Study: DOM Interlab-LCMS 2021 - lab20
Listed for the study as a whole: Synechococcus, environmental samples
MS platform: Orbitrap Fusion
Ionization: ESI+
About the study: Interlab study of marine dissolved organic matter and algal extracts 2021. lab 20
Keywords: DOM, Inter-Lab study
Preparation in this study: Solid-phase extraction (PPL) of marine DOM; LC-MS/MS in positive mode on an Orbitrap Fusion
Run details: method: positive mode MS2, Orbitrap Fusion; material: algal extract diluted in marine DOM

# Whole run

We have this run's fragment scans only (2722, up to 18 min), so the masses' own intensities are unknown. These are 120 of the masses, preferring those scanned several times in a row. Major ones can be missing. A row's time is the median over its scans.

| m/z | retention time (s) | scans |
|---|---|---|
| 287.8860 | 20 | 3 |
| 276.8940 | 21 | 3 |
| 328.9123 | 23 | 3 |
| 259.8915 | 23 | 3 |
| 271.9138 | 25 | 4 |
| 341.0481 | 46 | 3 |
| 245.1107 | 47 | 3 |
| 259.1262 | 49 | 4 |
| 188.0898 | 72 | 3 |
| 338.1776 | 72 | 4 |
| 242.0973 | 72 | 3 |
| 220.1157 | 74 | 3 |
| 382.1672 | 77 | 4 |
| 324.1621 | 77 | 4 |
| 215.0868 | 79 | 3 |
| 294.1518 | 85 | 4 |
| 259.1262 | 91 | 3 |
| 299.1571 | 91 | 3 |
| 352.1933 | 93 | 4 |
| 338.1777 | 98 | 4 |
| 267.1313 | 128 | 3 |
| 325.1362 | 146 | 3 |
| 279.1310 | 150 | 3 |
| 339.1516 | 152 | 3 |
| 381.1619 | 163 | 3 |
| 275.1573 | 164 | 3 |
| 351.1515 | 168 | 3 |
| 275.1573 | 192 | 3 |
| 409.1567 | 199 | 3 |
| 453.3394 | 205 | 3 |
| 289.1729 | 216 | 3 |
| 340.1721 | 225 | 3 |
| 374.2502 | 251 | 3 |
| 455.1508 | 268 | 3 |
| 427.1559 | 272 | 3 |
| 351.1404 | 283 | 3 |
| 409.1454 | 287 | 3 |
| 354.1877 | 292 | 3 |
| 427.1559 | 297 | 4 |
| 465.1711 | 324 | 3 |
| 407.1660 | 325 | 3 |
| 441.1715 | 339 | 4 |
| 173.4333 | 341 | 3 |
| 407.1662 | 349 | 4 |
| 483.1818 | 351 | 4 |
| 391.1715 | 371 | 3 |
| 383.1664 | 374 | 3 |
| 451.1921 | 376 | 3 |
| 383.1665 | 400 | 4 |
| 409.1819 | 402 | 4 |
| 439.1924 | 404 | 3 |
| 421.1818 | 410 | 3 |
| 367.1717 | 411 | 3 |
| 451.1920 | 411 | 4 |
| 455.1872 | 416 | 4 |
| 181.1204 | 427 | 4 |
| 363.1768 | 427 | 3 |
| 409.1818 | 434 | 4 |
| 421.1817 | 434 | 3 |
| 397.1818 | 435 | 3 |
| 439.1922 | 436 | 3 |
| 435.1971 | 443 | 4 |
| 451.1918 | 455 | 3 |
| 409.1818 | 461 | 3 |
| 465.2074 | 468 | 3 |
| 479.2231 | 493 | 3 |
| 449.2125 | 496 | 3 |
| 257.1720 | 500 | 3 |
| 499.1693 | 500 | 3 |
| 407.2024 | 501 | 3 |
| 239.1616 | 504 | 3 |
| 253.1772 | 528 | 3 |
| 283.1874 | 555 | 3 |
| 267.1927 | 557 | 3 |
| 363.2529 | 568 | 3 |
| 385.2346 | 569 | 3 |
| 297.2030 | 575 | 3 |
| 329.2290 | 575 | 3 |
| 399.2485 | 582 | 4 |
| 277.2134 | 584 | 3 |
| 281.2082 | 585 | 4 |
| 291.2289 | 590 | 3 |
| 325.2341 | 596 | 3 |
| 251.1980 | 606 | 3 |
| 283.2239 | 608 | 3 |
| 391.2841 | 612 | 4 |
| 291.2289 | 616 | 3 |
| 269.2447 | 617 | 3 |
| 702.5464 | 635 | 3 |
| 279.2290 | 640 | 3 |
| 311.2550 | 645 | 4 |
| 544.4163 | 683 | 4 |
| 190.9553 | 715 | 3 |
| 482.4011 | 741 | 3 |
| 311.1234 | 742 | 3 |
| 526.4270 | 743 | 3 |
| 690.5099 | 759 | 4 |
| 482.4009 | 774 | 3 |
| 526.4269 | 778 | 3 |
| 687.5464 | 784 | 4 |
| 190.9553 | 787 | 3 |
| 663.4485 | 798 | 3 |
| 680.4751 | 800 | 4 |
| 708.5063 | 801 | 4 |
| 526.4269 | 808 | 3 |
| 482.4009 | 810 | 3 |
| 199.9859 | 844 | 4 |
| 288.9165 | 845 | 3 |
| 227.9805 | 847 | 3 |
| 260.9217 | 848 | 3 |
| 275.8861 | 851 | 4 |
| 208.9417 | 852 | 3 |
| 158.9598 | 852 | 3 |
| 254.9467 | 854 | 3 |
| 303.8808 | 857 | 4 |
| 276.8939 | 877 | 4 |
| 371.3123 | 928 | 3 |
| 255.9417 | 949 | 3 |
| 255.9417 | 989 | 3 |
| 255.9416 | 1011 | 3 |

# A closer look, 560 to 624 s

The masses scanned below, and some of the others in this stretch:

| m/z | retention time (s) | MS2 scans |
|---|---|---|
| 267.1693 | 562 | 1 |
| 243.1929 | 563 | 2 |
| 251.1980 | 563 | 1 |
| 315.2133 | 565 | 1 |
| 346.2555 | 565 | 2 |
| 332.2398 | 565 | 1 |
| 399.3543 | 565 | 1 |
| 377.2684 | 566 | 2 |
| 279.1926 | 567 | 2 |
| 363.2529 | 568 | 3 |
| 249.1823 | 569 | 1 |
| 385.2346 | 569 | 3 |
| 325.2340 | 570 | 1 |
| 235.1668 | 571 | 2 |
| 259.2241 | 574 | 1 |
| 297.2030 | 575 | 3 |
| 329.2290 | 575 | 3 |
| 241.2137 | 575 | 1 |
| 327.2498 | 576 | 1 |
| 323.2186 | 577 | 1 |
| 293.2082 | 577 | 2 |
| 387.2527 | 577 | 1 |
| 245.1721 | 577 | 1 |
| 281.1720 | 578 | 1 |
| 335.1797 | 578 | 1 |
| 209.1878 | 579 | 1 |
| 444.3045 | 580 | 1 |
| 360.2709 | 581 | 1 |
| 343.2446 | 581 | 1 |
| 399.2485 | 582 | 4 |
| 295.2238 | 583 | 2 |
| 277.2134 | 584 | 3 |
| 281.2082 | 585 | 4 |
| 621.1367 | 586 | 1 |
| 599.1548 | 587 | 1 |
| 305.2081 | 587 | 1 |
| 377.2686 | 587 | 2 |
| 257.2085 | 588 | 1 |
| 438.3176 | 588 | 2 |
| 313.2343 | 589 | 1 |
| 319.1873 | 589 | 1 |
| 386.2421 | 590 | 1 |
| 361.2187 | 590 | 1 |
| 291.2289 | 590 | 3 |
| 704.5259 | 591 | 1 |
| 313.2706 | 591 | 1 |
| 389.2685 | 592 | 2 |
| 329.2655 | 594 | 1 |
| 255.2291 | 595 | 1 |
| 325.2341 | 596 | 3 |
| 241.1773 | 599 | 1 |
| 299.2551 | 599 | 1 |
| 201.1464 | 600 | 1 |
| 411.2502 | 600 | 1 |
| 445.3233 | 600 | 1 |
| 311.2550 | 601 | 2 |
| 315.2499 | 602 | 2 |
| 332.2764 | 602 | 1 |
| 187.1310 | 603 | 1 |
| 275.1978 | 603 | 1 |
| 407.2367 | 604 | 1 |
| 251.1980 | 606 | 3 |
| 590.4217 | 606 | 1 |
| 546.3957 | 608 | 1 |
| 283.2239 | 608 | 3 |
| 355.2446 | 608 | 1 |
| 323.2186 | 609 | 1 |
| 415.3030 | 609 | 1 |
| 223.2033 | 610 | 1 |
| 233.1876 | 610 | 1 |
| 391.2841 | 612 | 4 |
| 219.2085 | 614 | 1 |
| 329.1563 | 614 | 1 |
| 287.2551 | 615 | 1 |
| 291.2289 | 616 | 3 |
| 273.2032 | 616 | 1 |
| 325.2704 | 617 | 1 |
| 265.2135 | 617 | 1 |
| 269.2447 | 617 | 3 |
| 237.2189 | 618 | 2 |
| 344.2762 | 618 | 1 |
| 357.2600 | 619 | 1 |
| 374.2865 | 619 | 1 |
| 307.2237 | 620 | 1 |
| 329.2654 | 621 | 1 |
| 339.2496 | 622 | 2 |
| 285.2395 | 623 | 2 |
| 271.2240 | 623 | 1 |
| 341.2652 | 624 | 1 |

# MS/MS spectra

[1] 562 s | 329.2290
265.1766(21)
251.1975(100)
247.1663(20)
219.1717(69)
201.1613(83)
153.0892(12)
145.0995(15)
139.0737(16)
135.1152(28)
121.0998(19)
C18H33O5+; most likely C18H32O5 as [M+H]+. No structure assigned. Estimated probability 0.84.
Peak assignments: 121.0998: C9H13+ | 135.1152: C10H15+ | 139.0737: C8H11O2+ | 145.0995: C11H13+ | 153.0892: C9H13O2+ | 201.1613: C15H21+ | 219.1717: C15H23O+ | 247.1663: C16H23O2+ | 251.1975: C16H27O2+ loss of C2H6O3 | 265.1766: C16H25O3+

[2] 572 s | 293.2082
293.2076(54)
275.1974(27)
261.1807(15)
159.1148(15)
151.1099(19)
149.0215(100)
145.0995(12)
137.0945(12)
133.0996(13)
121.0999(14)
Ion formula C18H29O3+; adduct and structure open. Estimated probability 1.00.
Peak assignments: 121.0999: C9H13+ | 133.0996: C10H13+ | 137.0945: C9H13O+ | 145.0995: C11H13+ | 151.1099: C10H15O+ | 159.1148: C12H15+ | 275.1974: C18H27O2+ loss of H2O | 293.2076: precursor

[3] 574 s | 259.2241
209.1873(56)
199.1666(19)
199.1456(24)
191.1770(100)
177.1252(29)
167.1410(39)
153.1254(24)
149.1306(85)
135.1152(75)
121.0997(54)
C15H31O3+; most likely C15H30O3 as [M+H]+. No structure assigned.

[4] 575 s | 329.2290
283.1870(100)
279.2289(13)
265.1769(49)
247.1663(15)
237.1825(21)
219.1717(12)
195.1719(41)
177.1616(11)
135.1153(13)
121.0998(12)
C18H33O5+; most likely C18H32O5 as [M+H]+. No structure assigned. Estimated probability 0.85.
Peak assignments: 121.0998: C9H13+ | 135.1153: C10H15+ | 177.1616: C13H21+ | 195.1719: C13H23O+ | 219.1717: C15H23O+ | 237.1825: C15H25O2+ loss of C3H8O3 | 247.1663: C16H23O2+ | 265.1769: C16H25O3+ | 283.1870: C16H27O4+ loss of C2H6O

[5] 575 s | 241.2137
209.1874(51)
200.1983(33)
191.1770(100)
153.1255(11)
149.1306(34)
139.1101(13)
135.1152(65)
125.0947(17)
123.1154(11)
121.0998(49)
Comes out with scan 3, and together they fit one molecule, C15H30O3, as [M+H]+ there and [M+H-H2O]+ here. The ion is then C15H29O2+.
Peak assignments: 121.0998: C9H13+ | 123.1154: C9H15+ | 125.0947: C8H13O+ | 139.1101: C9H15O+ | 153.1255: C10H17O+ loss of C5H12O | 191.1770: C14H23+ | 209.1874: C14H25O+ loss of CH4O

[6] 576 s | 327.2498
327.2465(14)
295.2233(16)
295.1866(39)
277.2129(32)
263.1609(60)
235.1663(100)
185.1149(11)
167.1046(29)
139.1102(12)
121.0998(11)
C19H35O4+; most likely C19H34O4 as [M+H]+. No structure assigned. Some main peaks are unassigned, so the spectrum may be mixed.

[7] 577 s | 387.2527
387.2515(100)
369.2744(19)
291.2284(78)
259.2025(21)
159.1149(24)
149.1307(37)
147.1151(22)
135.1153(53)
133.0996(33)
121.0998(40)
Fragments with one fitting formula: 159.1149 C12H15+, 149.1307 C11H17+, 147.1151 C11H15+, 135.1153 C10H15+, 133.0996 C10H13+, 121.0998 C9H13+. Candidate ion formulas, none certain: C21H39O4S+, score 0.43. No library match.

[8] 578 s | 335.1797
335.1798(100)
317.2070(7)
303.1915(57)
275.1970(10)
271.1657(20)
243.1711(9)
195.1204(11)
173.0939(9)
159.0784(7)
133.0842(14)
Ion formula probably C17H28NaO5+. Another ion of the same compound would help confirm this.

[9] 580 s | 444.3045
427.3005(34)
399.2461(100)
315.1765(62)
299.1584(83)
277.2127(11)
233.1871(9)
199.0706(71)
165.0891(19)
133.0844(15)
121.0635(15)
Ion formula probably C20H47NO7P+. This scan alone may not settle the call. Estimated probability 0.82.
Peak assignments: 121.0635: C8H9O+ | 133.0844: C6H13O3+ | 165.0891: C10H13O2+ | 199.0706: C6H16O5P+ | 233.1871: C16H25O+ | 277.2127: C18H29O2+ | 299.1584: C12H28O6P+ | 399.2461: C18H40O7P+ loss of C2H7N

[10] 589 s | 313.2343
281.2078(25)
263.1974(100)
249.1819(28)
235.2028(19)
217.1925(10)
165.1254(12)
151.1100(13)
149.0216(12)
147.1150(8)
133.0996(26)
C18H33O4+; most likely C18H32O4 as [M+H]+. No structure assigned. Estimated probability 0.85.
Peak assignments: 133.0996: C10H13+ | 147.1150: C11H15+ | 151.1100: C10H15O+ | 165.1254: C11H17O+ | 217.1925: C16H25+ | 235.2028: C16H27O+ loss of C2H6O3 | 249.1819: C16H25O2+ | 263.1974: C17H27O2+ | 281.2078: C17H29O3+ loss of CH4O

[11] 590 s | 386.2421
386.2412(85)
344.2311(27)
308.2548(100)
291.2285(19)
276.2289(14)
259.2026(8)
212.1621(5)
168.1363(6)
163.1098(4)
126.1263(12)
Mass differences fit C2H2O to 344.2311. Fragments with one fitting formula: 168.1363 C10H18NO+, 126.1263 C8H16N+. No formula scored well. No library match.

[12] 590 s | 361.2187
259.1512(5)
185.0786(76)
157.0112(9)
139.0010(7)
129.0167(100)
Likely Tributyl citrate, CCCCOC(=O)CC(O)(CC(=O)OCCCC)C(=O)OCCCC (C18H32O7, [M+H]+). Estimated probability 0.81.
Ranked candidates for C18H32O7 [M+H]+: 81% Tributyl citrate, CCCCOC(=O)CC(O)(CC(=O)OCCCC)C(=O)OCCCC | 5% tris(2-methylpropyl) 2-hydroxypropane-1,2,3-tricarboxylate, CC(C)COC(=O)CC(O)(CC(=O)OCC(C)C)C(=O)OCC(C)C | 14% not listed
Peak assignments: 129.0167: C5H5O4+ | 157.0112: C6H5O5+ | 185.0786: C9H13O4+ | 259.1512: C13H23O5+

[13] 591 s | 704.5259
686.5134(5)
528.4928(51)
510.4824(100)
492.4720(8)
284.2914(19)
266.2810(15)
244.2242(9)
Tentatively Alpha-Galactouronosylceramide II, CCCCCCCCCCCCCCCC(O)C(COC1OC(C(=O)O)C(O)C(O)C1O)NC(=O)C(O)CCCCCCCCCCCC or a related isomer (C38H73NO10, [M+H]+). Estimated probability 0.51.
Peak assignments: 244.2242: C14H30NO2+ | 266.2810: C18H36N+ | 284.2914: C18H38NO+ | 492.4720: C32H62NO2+ | 510.4824: C32H64NO3+ | 528.4928: C32H66NO4+ | 686.5134: C38H72NO9+ loss of H2O

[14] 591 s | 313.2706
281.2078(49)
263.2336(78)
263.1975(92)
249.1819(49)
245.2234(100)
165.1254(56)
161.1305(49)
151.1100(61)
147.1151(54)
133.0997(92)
Ion formula probably C19H37O3+. Estimated probability 0.69.
Peak assignments: 133.0997: C10H13+ | 147.1151: C11H15+ | 151.1100: C10H15O+ | 161.1305: C12H17+ | 165.1254: C11H17O+ | 245.2234: C18H29+ | 263.2336: C18H31O+

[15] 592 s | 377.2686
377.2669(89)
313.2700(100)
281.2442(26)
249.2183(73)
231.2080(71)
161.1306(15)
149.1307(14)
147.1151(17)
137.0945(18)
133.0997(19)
Candidate ion formulas, none certain: C20H41O4S+, score 0.76. Top candidate: [M+H]+ of C20H40O4S. Under C20H41O4S+: peaks explained: 313.2700 C19H37O3+, 281.2442 C18H33O2+, 249.2183 C17H29O+, 231.2080 C17H27+, 161.1306 C12H17+, 149.1307 C11H17+, 147.1151 C11H15+, 137.0945 C9H13O+, 133.0997 C10H13+. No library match.

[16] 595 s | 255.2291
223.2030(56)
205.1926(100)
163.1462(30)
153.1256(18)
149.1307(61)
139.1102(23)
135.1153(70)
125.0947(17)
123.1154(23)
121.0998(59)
A weak lead: FA 15:1 methyl ester, C16H30O2, [M+H]+. Estimated probability 0.55.
Peak assignments: 121.0998: C9H13+ | 123.1154: C9H15+ | 125.0947: C8H13O+ | 135.1153: C10H15+ | 139.1102: C9H15O+ | 153.1256: C10H17O+ | 205.1926: C15H25+ | 223.2030: C15H27O+ loss of CH4O

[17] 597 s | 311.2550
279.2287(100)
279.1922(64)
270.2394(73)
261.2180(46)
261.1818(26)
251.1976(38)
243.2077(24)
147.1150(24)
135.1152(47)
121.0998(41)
Likely the lipid FA 18:2;O methyl ester (C19H34O3, [M+H]+). Estimated probability 0.83.
Peak assignments: 121.0998: C9H13+ | 135.1152: C10H15+ | 147.1150: C11H15+ | 243.2077: C18H27+ | 251.1976: C16H27O2+ loss of C3H8O | 261.2180: C18H29O+ | 279.2287: C18H31O2+ loss of CH4O

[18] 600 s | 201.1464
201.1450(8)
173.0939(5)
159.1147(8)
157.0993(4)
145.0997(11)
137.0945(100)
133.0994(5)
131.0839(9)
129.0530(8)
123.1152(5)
C11H21O3+; most likely C11H20O3 as [M+H]+. No structure assigned. Estimated probability 0.86.
Peak assignments: 123.1152: C9H15+ loss of C2H6O3 | 129.0530: C6H9O3+ loss of C5H12 | 131.0839: C10H11+ | 133.0994: C10H13+ | 137.0945: C9H13O+ | 201.1450: precursor

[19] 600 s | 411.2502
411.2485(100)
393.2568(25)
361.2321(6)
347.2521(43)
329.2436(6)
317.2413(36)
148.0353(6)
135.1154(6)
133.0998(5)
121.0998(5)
Fragments with one fitting formula: 135.1154 C10H15+, 133.0998 C10H13+, 121.0998 C9H13+. No formula scored well. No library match.

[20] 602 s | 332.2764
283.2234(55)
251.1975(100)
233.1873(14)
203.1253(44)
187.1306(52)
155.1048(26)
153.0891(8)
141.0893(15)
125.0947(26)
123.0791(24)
C18H38NO4+; most likely C18H34O4 as [M+NH4]+. No structure assigned. Estimated probability 0.98.
Peak assignments: 123.0791: C8H11O+ | 125.0947: C8H13O+ | 141.0893: C8H13O2+ | 153.0891: C9H13O2+ | 155.1048: C9H15O2+ | 187.1306: C10H19O3+ | 203.1253: C10H19O4+ | 233.1873: C16H25O+ | 251.1975: C16H27O2+ | 283.2234: C17H31O3+

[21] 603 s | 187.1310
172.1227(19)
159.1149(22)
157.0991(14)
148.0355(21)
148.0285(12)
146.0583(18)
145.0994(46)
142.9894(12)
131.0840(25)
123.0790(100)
C10H19O3+; most likely C10H18O3 as [M+H]+. No structure assigned.

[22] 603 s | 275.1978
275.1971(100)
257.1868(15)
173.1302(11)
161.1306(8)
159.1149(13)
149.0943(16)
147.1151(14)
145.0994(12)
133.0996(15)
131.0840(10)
Ion formula C18H27O2+; adduct and structure open. Estimated probability 1.00.
Peak assignments: 131.0840: C10H11+ | 133.0996: C10H13+ | 145.0994: C11H13+ | 147.1151: C11H15+ | 149.0943: C10H13O+ | 159.1149: C12H15+ | 161.1306: C12H17+ | 173.1302: C13H17+ | 257.1868: C18H25O+ loss of H2O | 275.1971: precursor

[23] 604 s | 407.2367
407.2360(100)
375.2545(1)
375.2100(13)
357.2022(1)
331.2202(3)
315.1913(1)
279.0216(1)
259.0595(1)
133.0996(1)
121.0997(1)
C21H36NaO6+; most likely C21H36O6 as [M+Na]+. No structure assigned. Estimated probability 0.74.
Peak assignments: 121.0997: C9H13+ | 133.0996: C10H13+ | 315.1913: C20H27O3+ | 331.2202: C19H32NaO3+ loss of C2H4O3 | 375.2100: C20H32NaO5+ loss of CH4O | 407.2360: precursor

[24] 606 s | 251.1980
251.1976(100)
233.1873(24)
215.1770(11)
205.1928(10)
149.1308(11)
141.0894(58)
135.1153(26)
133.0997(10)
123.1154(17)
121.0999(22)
Ion formula C16H27O2+; adduct and structure open. Estimated probability 1.00.
Peak assignments: 121.0999: C9H13+ | 123.1154: C9H15+ | 133.0997: C10H13+ | 135.1153: C10H15+ | 141.0894: C8H13O2+ | 149.1308: C11H17+ | 205.1928: C15H25+ loss of CH2O2 | 215.1770: C16H23+ loss of 2 H2O | 233.1873: C16H25O+ loss of H2O | 251.1976: precursor

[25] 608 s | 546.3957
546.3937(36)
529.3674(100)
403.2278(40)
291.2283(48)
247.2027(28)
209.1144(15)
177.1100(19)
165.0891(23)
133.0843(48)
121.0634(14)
C29H56NO8+; most likely C29H52O8 as [M+NH4]+. No structure assigned. Estimated probability 0.95. Class: Benzene and substituted derivatives.
Ranked candidates for C29H52O8 [M+NH4]+: 31% CCCCCCC(C)(C)c1ccc(OCCOCCOCCOCCOCCOCCOCCO)cc1 | 15% CCCCCCCCCc1ccc(OCCOCCOCCOCCOCCOCCOCCO)cc1 | 5% CCC(C)CCC(CC)c1ccc(OCCOCCOCCOCCOCCOCCOCCO)cc1 | 4% CC(C)CCCCCCc1ccc(OCCOCCOCCOCCOCCOCCOCCO)cc1 | 45% not listed
Peak assignments: 121.0634: C8H9O+ | 165.0891: C10H13O2+ | 209.1144: C12H17O3+ | 247.2027: C17H27O+ | 291.2283: C19H31O2+ | 403.2278: C20H35O8+ | 529.3674: C29H53O8+ loss of NH3 | 546.3937: precursor

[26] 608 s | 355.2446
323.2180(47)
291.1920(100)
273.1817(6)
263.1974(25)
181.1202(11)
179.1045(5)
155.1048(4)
C20H35O5+; most likely C20H34O5 as [M+H]+. No structure assigned. Estimated probability 0.92.
Peak assignments: 155.1048: C9H15O2+ | 179.1045: C11H15O2+ | 181.1202: C11H17O2+ | 263.1974: C17H27O2+ loss of C3H8O3 | 273.1817: C18H25O2+ | 291.1920: C18H27O3+ | 323.2180: C19H31O4+ loss of CH4O

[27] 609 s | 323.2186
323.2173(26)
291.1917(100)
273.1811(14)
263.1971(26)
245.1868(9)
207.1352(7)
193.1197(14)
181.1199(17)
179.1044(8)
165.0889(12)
Ion formula C19H31O4+; adduct and structure open. Estimated probability 1.00.
Peak assignments: 165.0889: C10H13O2+ | 179.1044: C11H15O2+ | 181.1199: C11H17O2+ | 193.1197: C12H17O2+ | 207.1352: C13H19O2+ | 245.1868: C17H25O+ loss of C2H6O3 | 263.1971: C17H27O2+ loss of C2H4O2 | 273.1811: C18H25O2+ | 291.1917: C18H27O3+ loss of CH4O | 323.2173: precursor

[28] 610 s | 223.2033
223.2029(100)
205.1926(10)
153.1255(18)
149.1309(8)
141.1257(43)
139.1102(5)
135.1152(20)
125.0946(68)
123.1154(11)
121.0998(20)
Ion formula C15H27O+; adduct and structure open. Estimated probability 1.00.
Peak assignments: 121.0998: C9H13+ | 123.1154: C9H15+ | 125.0946: C8H13O+ loss of C7H14 | 135.1152: C10H15+ loss of C5H12O | 139.1102: C9H15O+ loss of C6H12 | 141.1257: C9H17O+ loss of C6H10 | 149.1309: C11H17+ loss of C4H10O | 153.1255: C10H17O+ loss of C5H10 | 205.1926: C15H25+ loss of H2O | 223.2029: precursor

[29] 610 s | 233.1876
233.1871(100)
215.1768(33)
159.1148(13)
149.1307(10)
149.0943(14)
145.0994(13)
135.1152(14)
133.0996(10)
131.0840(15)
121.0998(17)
Ion formula C16H25O+; adduct and structure open. Estimated probability 1.00.
Peak assignments: 121.0998: C9H13+ | 131.0840: C10H11+ | 133.0996: C10H13+ | 135.1152: C10H15+ loss of C6H10O | 145.0994: C11H13+ loss of C5H12O | 149.0943: C10H13O+ loss of C6H12 | 149.1307: C11H17+ loss of C5H8O | 159.1148: C12H15+ loss of C4H10O | 215.1768: C16H23+ loss of H2O | 233.1871: precursor

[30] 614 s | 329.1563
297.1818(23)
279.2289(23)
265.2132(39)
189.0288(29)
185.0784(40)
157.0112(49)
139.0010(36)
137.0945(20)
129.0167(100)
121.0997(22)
Ion formula probably C16H25O7+. Estimated probability 0.69.
Peak assignments: 121.0997: C9H13+ | 129.0167: C5H5O4+ | 137.0945: C9H13O+ | 157.0112: C6H5O5+ | 185.0784: C9H13O4+

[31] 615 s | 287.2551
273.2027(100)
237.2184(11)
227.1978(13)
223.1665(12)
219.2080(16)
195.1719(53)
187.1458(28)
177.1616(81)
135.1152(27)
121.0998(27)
C17H35O3+; most likely C17H34O3 as [M+H]+. No structure assigned. Some main peaks are unassigned, so the spectrum may be mixed.

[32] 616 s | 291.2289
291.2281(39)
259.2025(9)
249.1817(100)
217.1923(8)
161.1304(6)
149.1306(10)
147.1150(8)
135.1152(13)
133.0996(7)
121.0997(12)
Ion formula C19H31O2+; adduct and structure open. Estimated probability 1.00.
Peak assignments: 121.0997: C9H13+ | 133.0996: C10H13+ | 135.1152: C10H15+ | 147.1150: C11H15+ | 149.1306: C11H17+ | 161.1304: C12H17+ | 217.1923: C16H25+ loss of C3H6O2 | 249.1817: C16H25O2+ loss of C3H6 | 259.2025: C18H27O+ loss of CH4O | 291.2281: precursor

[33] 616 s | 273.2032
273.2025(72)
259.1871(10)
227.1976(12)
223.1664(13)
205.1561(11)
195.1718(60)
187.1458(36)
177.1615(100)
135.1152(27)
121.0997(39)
Ion formula C15H29O4+; adduct and structure open. Estimated probability 1.00.
Peak assignments: 121.0997: C9H13+ | 135.1152: C10H15+ | 177.1615: C13H21+ | 187.1458: C14H19+ | 195.1718: C13H23O+ loss of C2H6O3 | 205.1561: C14H21O+ | 223.1664: C14H23O2+ | 227.1976: C14H27O2+ loss of CH2O2 | 259.1871: C14H27O4+ loss of CH2 | 273.2025: precursor

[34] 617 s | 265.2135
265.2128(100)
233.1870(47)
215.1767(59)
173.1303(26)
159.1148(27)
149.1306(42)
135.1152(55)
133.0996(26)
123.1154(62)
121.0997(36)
Ion formula C17H29O2+; adduct and structure open. Estimated probability 0.99.
Peak assignments: 121.0997: C9H13+ | 123.1154: C9H15+ | 133.0996: C10H13+ | 135.1152: C10H15+ | 149.1306: C11H17+ | 215.1767: C16H23+ | 233.1870: C16H25O+ loss of CH4O | 265.2128: precursor

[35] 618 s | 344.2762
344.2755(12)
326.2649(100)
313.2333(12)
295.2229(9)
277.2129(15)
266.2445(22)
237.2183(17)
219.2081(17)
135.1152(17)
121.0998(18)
Ion formula C19H38NO4+; adduct and structure open. Estimated probability 1.00.
Peak assignments: 121.0998: C9H13+ | 135.1152: C10H15+ | 219.2081: C16H27+ | 237.2183: C16H29O+ | 266.2445: C17H32NO+ loss of C2H6O3 | 277.2129: C18H29O2+ | 295.2229: C18H31O3+ | 313.2333: C18H33O4+ loss of CH5N | 326.2649: C19H36NO3+ loss of H2O | 344.2755: precursor

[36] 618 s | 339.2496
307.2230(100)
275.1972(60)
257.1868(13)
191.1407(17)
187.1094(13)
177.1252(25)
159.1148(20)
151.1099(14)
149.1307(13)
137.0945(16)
C20H35O4+; most likely C20H34O4 as [M+H]+. No structure assigned. Estimated probability 0.97.
Peak assignments: 137.0945: C9H13O+ | 149.1307: C11H17+ | 151.1099: C10H15O+ | 159.1148: C12H15+ | 177.1252: C12H17O+ | 191.1407: C13H19O+ | 257.1868: C18H25O+ | 275.1972: C18H27O2+ | 307.2230: C19H31O3+ loss of CH4O

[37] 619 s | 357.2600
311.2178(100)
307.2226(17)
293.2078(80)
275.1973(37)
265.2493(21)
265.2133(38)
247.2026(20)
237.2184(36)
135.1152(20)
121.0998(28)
C20H37O5+; most likely C20H36O5 as [M+H]+. No structure assigned. Estimated probability 0.97.
Peak assignments: 121.0998: C9H13+ | 135.1152: C10H15+ | 237.2184: C16H29O+ | 247.2026: C17H27O+ | 265.2133: C17H29O2+ loss of C3H8O3 | 265.2493: C18H33O+ loss of C2H4O4 | 275.1973: C18H27O2+ | 293.2078: C18H29O3+ | 307.2226: C19H31O3+ | 311.2178: C18H31O4+ loss of C2H6O

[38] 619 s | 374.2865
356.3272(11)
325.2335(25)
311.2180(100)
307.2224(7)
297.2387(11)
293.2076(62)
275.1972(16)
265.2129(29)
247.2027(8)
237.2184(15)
Elutes with scan 37, and the two masses fit one molecule, C20H36O5, as [M+H]+ there and [M+NH4]+ here. That would make the ion C20H40NO5+.
Peak assignments: 237.2184: C16H29O+ | 247.2027: C17H27O+ | 265.2129: C17H29O2+ | 275.1972: C18H27O2+ | 293.2076: C18H29O3+ | 297.2387: C18H33O3+ loss of C2H7NO2 | 307.2224: C19H31O3+ | 311.2180: C18H31O4+ | 325.2335: C19H33O4+

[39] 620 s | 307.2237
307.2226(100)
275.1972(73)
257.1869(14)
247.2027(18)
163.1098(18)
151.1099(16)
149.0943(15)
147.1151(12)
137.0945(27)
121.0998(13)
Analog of 8-[3-oxo-2-[(E)-pent-2-enyl]cyclopenten-1-yl]octanoic acid (CCC=CCC1=C(CCCCCCCC(=O)O)CCC1=O); mass difference +14.0157, +CH2. 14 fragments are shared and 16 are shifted. That gives C19H30O3 ([M+H]+). The formula is firmer than the structure.
Peak assignments: 121.0998: C9H13+ | 137.0945: C9H13O+ | 147.1151: C11H15+ | 149.0943: C10H13O+ | 151.1099: C10H15O+ | 163.1098: C11H15O+ | 247.2027: C17H27O+ loss of C2H4O2 | 257.1869: C18H25O+ | 275.1972: C18H27O2+ loss of CH4O | 307.2226: precursor

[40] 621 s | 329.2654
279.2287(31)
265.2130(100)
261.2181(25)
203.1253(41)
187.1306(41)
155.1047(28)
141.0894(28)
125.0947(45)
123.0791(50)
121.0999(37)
C19H37O4+; most likely C19H36O4 as [M+H]+. No structure assigned. Estimated probability 0.86.
Peak assignments: 121.0999: C9H13+ | 123.0791: C8H11O+ | 125.0947: C8H13O+ | 141.0894: C8H13O2+ | 155.1047: C9H15O2+ | 187.1306: C10H19O3+ | 203.1253: C10H19O4+ | 261.2181: C18H29O+ | 265.2130: C17H29O2+ | 279.2287: C18H31O2+

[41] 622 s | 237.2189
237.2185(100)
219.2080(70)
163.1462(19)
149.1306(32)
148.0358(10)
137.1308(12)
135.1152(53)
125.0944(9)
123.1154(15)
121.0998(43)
Ion formula C16H29O+; adduct and structure open. Estimated probability 1.00.
Peak assignments: 121.0998: C9H13+ | 123.1154: C9H15+ | 125.0944: C8H13O+ | 135.1152: C10H15+ | 137.1308: C10H17+ | 149.1306: C11H17+ loss of C5H12O | 163.1462: C12H19+ loss of C4H10O | 219.2080: C16H27+ loss of H2O | 237.2185: precursor

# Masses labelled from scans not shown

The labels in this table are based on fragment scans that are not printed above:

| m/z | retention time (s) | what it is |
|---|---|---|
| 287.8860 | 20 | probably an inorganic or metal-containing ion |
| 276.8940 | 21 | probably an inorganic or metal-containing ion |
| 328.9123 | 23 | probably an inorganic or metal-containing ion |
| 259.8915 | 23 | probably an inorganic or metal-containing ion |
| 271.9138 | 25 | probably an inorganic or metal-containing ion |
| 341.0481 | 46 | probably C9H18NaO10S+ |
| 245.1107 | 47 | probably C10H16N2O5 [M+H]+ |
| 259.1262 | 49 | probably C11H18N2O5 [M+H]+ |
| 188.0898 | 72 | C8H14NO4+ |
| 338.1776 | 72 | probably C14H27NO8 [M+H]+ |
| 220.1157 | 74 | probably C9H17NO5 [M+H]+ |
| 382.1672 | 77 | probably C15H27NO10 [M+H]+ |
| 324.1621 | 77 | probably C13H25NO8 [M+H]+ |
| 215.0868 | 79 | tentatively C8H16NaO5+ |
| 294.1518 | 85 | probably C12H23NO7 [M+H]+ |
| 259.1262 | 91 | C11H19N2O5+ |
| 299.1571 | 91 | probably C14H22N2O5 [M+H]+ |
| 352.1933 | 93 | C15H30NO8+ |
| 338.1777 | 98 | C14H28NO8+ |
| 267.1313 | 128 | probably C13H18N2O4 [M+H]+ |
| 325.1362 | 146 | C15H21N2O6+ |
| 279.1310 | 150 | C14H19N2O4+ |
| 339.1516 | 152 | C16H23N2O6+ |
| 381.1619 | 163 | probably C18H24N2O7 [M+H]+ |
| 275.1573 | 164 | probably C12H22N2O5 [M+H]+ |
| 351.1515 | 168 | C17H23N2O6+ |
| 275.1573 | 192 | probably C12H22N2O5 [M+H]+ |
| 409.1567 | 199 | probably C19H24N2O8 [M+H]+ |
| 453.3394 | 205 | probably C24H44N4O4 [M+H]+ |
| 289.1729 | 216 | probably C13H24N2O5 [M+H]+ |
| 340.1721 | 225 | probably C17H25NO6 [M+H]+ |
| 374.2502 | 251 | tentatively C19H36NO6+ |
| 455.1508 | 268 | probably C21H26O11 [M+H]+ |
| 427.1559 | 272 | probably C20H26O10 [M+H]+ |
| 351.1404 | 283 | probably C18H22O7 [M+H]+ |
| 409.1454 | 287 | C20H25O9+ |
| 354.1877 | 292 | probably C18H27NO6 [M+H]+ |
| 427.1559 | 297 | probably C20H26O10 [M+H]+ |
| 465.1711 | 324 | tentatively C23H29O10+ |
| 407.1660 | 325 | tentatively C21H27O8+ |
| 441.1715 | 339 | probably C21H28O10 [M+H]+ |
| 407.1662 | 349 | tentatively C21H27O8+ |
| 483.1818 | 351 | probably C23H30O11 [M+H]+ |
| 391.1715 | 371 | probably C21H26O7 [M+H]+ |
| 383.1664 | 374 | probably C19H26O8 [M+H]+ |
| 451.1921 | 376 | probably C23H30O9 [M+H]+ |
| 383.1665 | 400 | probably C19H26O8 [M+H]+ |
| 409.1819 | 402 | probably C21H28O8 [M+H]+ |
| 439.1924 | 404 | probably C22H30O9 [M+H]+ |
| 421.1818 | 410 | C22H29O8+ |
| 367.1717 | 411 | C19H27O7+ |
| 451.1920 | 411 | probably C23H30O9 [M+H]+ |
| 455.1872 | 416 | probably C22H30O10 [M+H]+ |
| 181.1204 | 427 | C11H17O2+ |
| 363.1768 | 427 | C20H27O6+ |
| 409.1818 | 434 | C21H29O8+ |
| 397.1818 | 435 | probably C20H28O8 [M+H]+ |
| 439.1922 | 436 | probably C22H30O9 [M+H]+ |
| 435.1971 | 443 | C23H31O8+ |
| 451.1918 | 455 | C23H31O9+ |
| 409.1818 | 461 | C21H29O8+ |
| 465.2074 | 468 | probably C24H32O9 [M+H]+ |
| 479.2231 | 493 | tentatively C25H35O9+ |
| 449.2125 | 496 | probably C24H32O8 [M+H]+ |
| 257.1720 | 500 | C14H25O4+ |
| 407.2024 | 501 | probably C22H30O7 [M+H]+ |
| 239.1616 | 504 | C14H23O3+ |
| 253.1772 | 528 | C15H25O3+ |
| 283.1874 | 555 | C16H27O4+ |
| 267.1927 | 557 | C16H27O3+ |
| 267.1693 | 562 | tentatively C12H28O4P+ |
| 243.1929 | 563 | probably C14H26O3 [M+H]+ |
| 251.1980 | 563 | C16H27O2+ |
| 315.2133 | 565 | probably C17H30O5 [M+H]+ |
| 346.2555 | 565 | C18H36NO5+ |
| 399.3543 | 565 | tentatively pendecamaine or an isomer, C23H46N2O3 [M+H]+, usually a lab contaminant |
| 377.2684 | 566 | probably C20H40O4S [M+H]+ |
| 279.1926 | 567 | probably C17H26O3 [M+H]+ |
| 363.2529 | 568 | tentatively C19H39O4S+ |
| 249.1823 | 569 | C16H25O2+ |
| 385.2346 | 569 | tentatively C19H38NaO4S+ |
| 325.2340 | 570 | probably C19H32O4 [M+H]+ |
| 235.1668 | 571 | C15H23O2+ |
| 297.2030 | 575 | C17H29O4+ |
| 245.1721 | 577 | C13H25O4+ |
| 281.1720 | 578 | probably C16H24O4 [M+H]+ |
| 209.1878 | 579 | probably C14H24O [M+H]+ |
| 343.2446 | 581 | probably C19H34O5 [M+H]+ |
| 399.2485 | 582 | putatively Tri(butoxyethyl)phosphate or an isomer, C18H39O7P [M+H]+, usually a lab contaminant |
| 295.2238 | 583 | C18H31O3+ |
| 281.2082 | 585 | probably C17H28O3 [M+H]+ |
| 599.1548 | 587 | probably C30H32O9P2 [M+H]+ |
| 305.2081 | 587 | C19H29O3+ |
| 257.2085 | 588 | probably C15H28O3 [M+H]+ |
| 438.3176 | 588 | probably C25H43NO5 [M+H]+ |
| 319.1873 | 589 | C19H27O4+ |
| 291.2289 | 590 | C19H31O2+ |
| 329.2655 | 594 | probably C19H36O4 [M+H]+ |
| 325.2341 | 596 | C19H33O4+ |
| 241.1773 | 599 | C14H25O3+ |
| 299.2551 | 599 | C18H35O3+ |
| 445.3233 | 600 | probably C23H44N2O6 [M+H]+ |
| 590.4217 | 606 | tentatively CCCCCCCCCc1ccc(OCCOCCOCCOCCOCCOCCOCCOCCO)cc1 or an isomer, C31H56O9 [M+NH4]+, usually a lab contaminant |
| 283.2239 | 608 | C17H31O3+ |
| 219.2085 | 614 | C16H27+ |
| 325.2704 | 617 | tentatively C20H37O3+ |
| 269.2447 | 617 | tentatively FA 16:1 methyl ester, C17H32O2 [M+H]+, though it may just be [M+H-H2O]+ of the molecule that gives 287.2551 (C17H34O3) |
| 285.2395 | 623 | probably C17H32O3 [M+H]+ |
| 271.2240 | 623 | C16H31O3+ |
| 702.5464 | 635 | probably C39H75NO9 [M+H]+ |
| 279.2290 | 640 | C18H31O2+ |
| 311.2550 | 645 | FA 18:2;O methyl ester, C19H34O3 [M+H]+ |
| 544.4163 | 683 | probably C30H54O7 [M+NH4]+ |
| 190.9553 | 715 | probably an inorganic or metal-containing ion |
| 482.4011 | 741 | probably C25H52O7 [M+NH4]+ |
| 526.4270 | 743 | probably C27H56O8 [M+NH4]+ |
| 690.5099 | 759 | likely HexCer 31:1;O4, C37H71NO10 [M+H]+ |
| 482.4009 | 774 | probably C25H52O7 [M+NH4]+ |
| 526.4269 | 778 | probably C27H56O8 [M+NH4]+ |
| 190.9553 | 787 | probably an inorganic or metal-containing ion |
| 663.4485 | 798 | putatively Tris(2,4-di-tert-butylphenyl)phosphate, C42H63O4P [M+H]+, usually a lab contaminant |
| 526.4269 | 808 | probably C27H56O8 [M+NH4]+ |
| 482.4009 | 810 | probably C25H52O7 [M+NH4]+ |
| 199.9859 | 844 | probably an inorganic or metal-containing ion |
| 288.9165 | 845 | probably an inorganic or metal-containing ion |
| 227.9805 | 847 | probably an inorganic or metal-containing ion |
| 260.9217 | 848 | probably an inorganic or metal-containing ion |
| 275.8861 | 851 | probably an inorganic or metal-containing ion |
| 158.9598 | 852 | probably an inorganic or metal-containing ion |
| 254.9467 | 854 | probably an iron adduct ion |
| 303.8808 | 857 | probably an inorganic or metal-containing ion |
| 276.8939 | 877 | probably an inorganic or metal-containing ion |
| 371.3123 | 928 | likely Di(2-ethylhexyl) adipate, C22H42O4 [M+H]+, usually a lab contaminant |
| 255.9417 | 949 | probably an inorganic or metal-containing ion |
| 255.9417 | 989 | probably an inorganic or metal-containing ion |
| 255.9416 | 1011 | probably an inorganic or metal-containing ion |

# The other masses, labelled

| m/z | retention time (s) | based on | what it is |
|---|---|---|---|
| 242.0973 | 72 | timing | probably [M+Na]+ of the molecule that gives 220.1157 (C9H17NO5) |
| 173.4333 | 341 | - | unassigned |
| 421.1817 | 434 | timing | probably [M+H-H2O]+ of the molecule that gives 439.1922 (C22H30O9) |
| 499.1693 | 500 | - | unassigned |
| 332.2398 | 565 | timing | probably [M+NH4]+ of the molecule that gives 315.2133 (C17H30O5) |
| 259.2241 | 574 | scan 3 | probably C15H30O3 [M+H]+ |
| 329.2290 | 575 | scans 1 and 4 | probably C18H32O5 [M+H]+ |
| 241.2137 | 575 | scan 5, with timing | probably [M+H-H2O]+ of the molecule that gives 259.2241 (C15H30O3) |
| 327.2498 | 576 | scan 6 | probably C19H34O4 [M+H]+ (the spectrum may be mixed) |
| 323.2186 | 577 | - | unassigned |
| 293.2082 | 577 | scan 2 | C18H29O3+ |
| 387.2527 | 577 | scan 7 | unassigned |
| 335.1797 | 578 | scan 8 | tentatively C17H28NaO5+ |
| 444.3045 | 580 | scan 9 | tentatively C20H47NO7P+ |
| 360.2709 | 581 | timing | probably [M+NH4]+ of the molecule that gives 343.2446 (C19H34O5) |
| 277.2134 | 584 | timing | probably [M+H-2H2O]+ of the molecule that gives 313.2343 (C18H32O4) |
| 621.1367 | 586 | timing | probably [M+Na]+ of the molecule that gives 599.1548 (C30H32O9P2) |
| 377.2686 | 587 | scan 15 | unassigned |
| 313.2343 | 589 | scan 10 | probably C18H32O4 [M+H]+ |
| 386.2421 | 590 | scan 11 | unassigned |
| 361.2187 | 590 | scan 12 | likely Tributyl citrate, C18H32O7 [M+H]+, usually a lab contaminant |
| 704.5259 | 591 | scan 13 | tentatively Alpha-Galactouronosylceramide II or an isomer, C38H73NO10 [M+H]+ |
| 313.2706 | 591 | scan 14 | tentatively C19H37O3+ |
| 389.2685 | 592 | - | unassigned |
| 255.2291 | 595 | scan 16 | tentatively FA 15:1 methyl ester, C16H30O2 [M+H]+ |
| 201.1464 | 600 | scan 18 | probably C11H20O3 [M+H]+ |
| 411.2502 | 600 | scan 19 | unassigned |
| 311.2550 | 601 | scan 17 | likely FA 18:2;O methyl ester, C19H34O3 [M+H]+ |
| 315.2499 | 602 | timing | probably [M+H]+ of the molecule that gives 332.2764 (C18H34O4) |
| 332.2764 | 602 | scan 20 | probably C18H34O4 [M+NH4]+ |
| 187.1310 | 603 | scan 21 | probably C10H18O3 [M+H]+ |
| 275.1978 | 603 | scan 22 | C18H27O2+ |
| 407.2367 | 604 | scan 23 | probably C21H36O6 [M+Na]+ |
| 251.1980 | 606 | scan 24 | C16H27O2+ |
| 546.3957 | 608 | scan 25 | probably C29H52O8 [M+NH4]+ |
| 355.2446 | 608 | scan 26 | probably C20H34O5 [M+H]+ |
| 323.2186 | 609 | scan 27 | C19H31O4+ |
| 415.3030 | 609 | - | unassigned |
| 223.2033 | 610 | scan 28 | C15H27O+ |
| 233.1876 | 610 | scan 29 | C16H25O+ |
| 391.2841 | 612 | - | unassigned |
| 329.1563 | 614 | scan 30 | tentatively C16H25O7+ |
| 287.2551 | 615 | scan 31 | probably C17H34O3 [M+H]+ (the spectrum may be mixed) |
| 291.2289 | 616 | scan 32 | C19H31O2+ |
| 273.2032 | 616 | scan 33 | C15H29O4+ |
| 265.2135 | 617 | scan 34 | C17H29O2+ |
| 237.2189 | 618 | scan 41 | C16H29O+ |
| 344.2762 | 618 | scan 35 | C19H38NO4+ |
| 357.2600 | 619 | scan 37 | probably C20H36O5 [M+H]+ |
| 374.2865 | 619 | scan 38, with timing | probably [M+NH4]+ of the molecule that gives 357.2600 (C20H36O5) |
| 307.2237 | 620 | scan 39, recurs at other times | probably C19H30O3 [M+H]+ (perhaps background, or a peak's tail) |
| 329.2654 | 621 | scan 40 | probably C19H36O4 [M+H]+ |
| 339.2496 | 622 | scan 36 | probably C20H34O4 [M+H]+ |
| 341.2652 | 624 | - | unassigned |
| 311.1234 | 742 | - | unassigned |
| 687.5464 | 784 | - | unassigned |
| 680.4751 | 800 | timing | probably [M+NH4]+ of the molecule that gives 663.4485 (putatively Tris(2,4-di-tert-butylphenyl)phosphate), usually a lab contaminant |
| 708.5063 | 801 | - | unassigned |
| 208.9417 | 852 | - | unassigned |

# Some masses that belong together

- At 74 s, 2 masses probably come from one molecule, C9H17NO5: 220.1157 [M+H]+ and 242.0973 [M+Na]+.
- At 436 s, 2 masses probably come from one molecule, C22H30O9: 439.1922 [M+H]+ and 421.1817 [M+H-H2O]+.
- At 565 s, 2 masses probably come from one molecule, C17H30O5: 315.2133 [M+H]+ and 332.2398 [M+NH4]+.
- At 574 s, 2 masses probably come from one molecule, C15H30O3: 259.2241 [M+H]+ and 241.2137 [M+H-H2O]+.
- At 581 s, 2 masses probably come from one molecule, C19H34O5: 343.2446 [M+H]+ and 360.2709 [M+NH4]+.
- At 587 s, 2 masses probably come from one molecule, C30H32O9P2: 599.1548 [M+H]+ and 621.1367 [M+Na]+.
- At 589 s, 2 masses probably come from one molecule, C18H32O4: 313.2343 [M+H]+ and 277.2134 [M+H-2H2O]+.
- At 602 s, 2 masses probably come from one molecule, C18H34O4: 332.2764 [M+NH4]+ and 315.2499 [M+H]+.
- At 619 s, 2 masses probably come from one molecule, C20H36O5: 357.2600 [M+H]+ and 374.2865 [M+NH4]+.
- At 798 s, 2 masses probably come from one molecule, putatively Tris(2,4-di-tert-butylphenyl)phosphate (C42H63O4P), usually a lab contaminant: 663.4485 [M+H]+ and 680.4751 [M+NH4]+.